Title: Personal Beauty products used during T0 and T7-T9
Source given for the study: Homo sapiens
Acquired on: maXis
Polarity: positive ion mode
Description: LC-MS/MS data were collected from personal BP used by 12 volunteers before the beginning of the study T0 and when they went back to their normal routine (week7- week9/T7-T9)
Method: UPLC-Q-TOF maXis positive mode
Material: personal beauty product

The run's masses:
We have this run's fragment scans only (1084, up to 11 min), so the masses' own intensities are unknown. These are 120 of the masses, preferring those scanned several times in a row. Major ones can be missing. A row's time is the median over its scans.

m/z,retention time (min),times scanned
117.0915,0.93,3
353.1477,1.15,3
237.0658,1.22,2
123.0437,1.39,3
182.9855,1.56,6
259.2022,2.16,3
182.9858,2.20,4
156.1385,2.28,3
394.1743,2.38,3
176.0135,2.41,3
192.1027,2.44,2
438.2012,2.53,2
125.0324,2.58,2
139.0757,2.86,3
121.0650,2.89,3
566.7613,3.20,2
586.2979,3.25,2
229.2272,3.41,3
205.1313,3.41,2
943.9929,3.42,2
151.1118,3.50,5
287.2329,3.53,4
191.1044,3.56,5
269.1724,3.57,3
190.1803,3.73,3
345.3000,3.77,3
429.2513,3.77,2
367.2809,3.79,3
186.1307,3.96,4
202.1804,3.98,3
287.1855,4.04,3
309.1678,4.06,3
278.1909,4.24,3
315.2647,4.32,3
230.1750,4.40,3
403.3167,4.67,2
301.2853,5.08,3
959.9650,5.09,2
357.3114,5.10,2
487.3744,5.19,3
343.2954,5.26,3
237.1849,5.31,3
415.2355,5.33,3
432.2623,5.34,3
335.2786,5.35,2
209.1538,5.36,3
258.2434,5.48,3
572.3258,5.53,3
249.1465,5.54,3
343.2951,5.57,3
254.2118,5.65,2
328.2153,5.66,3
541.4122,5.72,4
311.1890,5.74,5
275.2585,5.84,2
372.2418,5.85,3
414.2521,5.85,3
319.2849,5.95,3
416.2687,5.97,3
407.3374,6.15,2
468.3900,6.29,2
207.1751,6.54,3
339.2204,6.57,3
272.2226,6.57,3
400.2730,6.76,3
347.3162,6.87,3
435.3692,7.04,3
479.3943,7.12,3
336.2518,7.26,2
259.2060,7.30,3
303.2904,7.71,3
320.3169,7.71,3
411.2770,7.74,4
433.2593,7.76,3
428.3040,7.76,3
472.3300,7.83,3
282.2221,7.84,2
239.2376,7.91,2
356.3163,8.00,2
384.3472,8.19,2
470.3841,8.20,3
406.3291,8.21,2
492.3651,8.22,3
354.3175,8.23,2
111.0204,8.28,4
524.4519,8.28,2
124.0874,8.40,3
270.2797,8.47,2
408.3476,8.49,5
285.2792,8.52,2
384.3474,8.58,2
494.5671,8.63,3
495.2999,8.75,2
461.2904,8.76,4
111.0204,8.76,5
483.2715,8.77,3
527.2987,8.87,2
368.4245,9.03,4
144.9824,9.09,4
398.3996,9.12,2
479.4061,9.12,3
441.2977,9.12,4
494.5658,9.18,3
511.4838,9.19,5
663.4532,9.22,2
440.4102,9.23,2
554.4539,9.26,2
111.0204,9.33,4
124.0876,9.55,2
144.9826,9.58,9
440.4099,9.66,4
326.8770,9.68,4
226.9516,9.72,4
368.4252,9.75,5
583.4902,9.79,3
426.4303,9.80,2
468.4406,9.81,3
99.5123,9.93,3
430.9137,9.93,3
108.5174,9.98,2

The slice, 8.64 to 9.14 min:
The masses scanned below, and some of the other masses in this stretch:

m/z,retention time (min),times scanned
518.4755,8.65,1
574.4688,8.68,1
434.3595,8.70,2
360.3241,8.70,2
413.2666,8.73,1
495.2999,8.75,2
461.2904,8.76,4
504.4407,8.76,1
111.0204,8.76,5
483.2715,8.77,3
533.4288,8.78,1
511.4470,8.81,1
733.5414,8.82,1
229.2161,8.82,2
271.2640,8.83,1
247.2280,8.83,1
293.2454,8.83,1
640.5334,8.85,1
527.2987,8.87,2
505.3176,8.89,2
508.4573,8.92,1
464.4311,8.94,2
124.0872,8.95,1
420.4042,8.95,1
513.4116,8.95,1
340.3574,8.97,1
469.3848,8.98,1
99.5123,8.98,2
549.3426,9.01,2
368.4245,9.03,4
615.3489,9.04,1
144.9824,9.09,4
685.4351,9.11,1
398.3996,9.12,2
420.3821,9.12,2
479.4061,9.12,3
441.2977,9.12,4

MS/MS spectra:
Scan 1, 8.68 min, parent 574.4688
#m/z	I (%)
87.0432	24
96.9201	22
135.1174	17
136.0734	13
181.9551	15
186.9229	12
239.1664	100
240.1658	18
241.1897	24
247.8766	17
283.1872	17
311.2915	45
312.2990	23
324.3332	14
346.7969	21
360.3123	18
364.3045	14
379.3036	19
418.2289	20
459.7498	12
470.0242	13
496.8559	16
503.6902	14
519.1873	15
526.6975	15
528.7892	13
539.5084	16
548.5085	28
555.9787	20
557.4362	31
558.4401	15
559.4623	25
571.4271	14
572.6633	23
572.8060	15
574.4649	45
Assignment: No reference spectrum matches. No confident formula. By mass alone: 135.1174 C10H15+, 87.0432 C4H7O2+.

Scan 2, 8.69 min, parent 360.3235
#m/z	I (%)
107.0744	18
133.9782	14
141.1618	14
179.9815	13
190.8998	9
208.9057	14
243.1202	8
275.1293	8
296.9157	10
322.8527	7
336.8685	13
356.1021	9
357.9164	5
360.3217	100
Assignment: Tentative composition C22H43NNaO+. This ion alone may not settle the call.

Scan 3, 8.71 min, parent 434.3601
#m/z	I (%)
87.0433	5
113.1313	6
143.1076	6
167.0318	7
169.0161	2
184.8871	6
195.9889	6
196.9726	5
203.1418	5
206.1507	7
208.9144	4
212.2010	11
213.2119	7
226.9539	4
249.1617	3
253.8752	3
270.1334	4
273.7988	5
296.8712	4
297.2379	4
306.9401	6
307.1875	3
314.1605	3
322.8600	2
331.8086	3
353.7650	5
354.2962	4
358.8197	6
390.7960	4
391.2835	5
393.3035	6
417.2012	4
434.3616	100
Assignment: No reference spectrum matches. No confident formula. By mass alone: 143.1076 C8H15O2+, 113.1313 C8H17+, 87.0433 C4H7O2+.

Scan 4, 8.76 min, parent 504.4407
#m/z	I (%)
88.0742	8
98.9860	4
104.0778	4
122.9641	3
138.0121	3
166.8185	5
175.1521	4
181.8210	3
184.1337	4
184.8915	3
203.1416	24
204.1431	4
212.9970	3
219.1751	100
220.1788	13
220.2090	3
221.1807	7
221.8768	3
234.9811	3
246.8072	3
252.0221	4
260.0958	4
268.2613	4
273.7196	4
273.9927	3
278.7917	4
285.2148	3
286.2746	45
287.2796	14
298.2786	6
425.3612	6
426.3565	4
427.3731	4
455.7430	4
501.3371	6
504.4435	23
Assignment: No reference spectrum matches. Candidate ion formulas, none certain: C32H58NO3+, score 0.66. Under C32H58NO3+: assigned ions: 286.2746 C17H36NO2+, 268.2613 C17H34NO+, 219.1751 C15H23O+, 203.1416 C14H19O+, 88.0742 C4H10NO+.

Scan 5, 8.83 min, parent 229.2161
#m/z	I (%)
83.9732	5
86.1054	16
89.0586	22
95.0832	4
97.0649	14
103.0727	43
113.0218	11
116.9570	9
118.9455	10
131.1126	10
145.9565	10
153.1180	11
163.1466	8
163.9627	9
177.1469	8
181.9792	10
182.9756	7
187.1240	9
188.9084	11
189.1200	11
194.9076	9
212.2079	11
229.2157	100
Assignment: Composition C14H29O2+; not identified further. This scan alone may not settle the call.

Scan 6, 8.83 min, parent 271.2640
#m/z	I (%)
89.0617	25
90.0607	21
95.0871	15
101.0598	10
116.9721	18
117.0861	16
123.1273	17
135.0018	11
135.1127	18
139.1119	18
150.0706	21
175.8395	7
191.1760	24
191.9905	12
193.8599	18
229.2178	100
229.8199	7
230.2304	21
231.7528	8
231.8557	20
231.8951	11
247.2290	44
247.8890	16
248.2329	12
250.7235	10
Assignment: C17H35O2+; most likely C17H34O2 as [M+H]+. No structure assigned. Some main peaks are unassigned, so the spectrum may be mixed.

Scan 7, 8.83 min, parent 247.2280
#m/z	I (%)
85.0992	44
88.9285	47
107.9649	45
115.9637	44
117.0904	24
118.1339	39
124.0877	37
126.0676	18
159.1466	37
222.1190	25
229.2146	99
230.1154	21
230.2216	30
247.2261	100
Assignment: Tentative composition C14H31O3+. This scan alone may not settle the call. Some main peaks are unassigned, so the spectrum may be mixed.

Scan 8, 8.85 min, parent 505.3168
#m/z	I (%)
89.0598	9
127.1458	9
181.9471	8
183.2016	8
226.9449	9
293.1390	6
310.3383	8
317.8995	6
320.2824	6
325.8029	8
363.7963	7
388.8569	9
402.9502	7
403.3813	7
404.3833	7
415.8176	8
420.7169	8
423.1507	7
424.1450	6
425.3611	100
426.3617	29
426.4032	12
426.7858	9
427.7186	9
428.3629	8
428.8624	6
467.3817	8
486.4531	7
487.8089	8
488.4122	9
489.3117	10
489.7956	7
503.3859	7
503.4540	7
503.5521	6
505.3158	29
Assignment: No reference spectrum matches. No confident formula. Mass differences fit SO3 to 425.3611. By mass alone: 89.0598 C4H9O2+.

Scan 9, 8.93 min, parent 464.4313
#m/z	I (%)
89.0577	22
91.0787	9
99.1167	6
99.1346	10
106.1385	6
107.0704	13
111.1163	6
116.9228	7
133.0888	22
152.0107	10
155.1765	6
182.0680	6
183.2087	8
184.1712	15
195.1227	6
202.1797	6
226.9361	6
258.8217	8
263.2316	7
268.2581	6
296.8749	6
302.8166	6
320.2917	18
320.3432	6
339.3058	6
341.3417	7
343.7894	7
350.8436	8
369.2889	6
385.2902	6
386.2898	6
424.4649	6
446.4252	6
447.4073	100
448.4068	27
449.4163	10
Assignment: C26H58NO5+; most likely C26H54O5 as [M+NH4]+. No structure assigned. This scan alone may not settle the call. Confidence 0.81.
Fragment ions: 99.1167: C7H15+; 107.0704: C4H11O3+; 111.1163: C8H15+; 195.1227: C8H19O5+; 202.1797: C11H24NO2+; 447.4073: C26H55O5+ loss of NH3
Possible structures for C26H54O5 [M+NH4]+ (probability): CCCCCCCCCCCCCCOCC(C)OCC(C)OCC(C)OCC(C)O (in silico) 15%; none of these 85%

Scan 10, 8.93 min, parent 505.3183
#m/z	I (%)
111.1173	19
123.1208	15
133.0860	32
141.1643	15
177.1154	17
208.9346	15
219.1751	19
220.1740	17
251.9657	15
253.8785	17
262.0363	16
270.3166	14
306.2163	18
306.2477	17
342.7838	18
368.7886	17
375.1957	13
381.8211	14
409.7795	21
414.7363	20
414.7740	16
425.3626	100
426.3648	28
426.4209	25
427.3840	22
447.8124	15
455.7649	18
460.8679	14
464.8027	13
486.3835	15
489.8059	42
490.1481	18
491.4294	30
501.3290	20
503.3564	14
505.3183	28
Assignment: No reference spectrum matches. No confident formula. Mass differences fit SO3 to 425.3626. By mass alone: 141.1643 C10H21+, 111.1173 C8H15+.

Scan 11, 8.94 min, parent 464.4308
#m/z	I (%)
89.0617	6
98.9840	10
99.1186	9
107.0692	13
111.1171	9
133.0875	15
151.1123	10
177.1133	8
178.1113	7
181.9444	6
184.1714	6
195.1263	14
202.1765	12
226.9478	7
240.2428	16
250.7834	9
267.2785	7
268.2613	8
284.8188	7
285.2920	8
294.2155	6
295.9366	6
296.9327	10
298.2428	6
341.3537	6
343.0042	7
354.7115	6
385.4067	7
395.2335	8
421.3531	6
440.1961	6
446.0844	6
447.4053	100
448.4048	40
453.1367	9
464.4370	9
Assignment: C26H58NO5+; most likely C26H54O5 as [M+NH4]+. No structure assigned. This scan alone may not settle the call. Confidence 0.81.
Fragment ions: 107.0692: C4H11O3+; 111.1171: C8H15+; 151.1123: C10H15O+; 385.4067: C25H53O2+ loss of CH5NO3; 447.4053: C26H55O5+ loss of NH3
Possible structures for C26H54O5 [M+NH4]+ (probability): CCCCCCCCCCCCCCOCC(C)OCC(C)OCC(C)OCC(C)O (in silico) 15%; none of these 85%

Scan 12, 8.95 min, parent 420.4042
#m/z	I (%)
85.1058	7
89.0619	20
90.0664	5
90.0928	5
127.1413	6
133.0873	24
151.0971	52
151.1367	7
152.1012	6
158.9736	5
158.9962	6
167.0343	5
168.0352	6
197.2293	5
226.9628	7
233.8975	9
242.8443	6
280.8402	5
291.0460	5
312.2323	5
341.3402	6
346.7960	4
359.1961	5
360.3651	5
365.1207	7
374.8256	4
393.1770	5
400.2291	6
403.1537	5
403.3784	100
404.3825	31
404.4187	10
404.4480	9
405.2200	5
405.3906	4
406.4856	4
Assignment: Tentative composition C24H54NO4+. This scan alone may not settle the call. Confidence 0.72.
Fragment ions: 151.0971: C6H15O4+; 341.3402: C22H45O2+; 403.3784: C24H51O4+ loss of NH3
Possible structures for C24H50O4 [M+NH4]+ (probability): 2-[2-(2-octadecoxyethoxy)ethoxy]ethanol, CCCCCCCCCCCCCCCCCCOCCOCCOCCO 32%; none of these 68%

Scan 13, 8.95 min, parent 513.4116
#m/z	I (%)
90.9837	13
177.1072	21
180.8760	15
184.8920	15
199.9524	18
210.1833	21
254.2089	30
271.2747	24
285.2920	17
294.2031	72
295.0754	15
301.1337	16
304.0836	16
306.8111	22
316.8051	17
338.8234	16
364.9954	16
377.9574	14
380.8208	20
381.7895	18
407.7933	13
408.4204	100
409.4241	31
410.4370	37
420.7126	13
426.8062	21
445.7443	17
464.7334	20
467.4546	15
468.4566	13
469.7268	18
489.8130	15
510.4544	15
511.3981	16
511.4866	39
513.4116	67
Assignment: Composition C28H58NaO6+; not identified further. This ion alone may not settle the call. Some main peaks are unassigned, so the spectrum may be mixed.

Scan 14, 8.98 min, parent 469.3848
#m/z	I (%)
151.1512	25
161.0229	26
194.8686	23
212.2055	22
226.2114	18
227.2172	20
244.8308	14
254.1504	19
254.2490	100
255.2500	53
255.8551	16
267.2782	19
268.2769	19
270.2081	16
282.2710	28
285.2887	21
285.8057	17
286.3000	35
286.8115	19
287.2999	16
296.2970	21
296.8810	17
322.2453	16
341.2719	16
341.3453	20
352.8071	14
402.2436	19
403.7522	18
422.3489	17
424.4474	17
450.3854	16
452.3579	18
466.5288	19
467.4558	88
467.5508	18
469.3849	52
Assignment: Comes out with scan 9, and the two masses fit one molecule, C26H54O5, as [M+NH4]+ there and [M+Na]+ here. The ion is then C26H54NaO5+.

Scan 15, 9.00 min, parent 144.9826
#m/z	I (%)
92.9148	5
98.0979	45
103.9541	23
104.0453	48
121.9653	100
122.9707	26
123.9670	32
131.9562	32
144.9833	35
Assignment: Reads as inorganic or metal-containing ion. Confidence 0.80.

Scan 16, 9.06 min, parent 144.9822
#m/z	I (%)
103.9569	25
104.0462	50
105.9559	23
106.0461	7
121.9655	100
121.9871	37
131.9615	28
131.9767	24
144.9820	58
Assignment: Reads as inorganic or metal-containing ion. Confidence 0.80.

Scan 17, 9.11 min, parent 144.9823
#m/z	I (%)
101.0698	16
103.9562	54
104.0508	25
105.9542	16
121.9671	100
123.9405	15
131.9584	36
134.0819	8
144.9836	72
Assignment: Probably not a sample metabolite as such: iron adduct ion, FeC3H7NO2+. Confidence 0.95.

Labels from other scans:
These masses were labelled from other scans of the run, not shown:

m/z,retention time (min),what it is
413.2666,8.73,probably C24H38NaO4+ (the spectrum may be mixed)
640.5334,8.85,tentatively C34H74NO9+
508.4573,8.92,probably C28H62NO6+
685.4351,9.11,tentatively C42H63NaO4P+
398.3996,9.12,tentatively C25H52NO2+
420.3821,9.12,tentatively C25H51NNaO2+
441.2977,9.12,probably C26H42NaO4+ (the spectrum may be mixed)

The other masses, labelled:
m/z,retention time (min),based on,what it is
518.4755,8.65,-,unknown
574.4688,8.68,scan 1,unknown
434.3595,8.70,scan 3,unknown
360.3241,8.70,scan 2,tentatively C22H43NNaO+
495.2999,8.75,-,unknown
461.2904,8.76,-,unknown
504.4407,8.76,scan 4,unknown
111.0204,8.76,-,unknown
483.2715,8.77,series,"probably a PEG-type polymer or detergent, in a series with steps of C2H4O"
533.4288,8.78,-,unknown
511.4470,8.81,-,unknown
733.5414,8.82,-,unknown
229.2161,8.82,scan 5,probably C14H29O2+
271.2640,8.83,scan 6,probably C17H34O2 [M+H]+ (the spectrum may be mixed)
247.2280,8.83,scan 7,tentatively C14H31O3+ (the spectrum may be mixed)
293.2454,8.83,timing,probably [M+Na]+ of the molecule that gives 271.2640 (C17H34O2)
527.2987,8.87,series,"probably a PEG-type polymer or detergent, in a series with steps of C2H4O"
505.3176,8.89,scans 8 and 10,unknown
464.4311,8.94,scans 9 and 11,probably C26H54O5 [M+NH4]+
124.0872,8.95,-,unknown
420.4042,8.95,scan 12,tentatively C24H54NO4+
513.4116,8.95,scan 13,probably C28H58NaO6+ (the spectrum may be mixed)
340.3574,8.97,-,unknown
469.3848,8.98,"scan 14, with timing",probably [M+Na]+ of the molecule that gives 464.4311 (C26H54O5)
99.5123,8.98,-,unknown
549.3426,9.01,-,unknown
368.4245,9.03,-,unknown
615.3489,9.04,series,"probably a PEG-type polymer or detergent, in a series with steps of C2H4O"
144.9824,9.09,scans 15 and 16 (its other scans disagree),probably an inorganic or metal-containing ion
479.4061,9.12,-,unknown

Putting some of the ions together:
- At 8.83 min, 2 masses probably come from one molecule, C17H34O2: 271.2640 [M+H]+ and 293.2454 [M+Na]+.
- At 8.94 min, 2 masses probably come from one molecule, C26H54O5: 464.4311 [M+NH4]+ and 469.3848 [M+Na]+.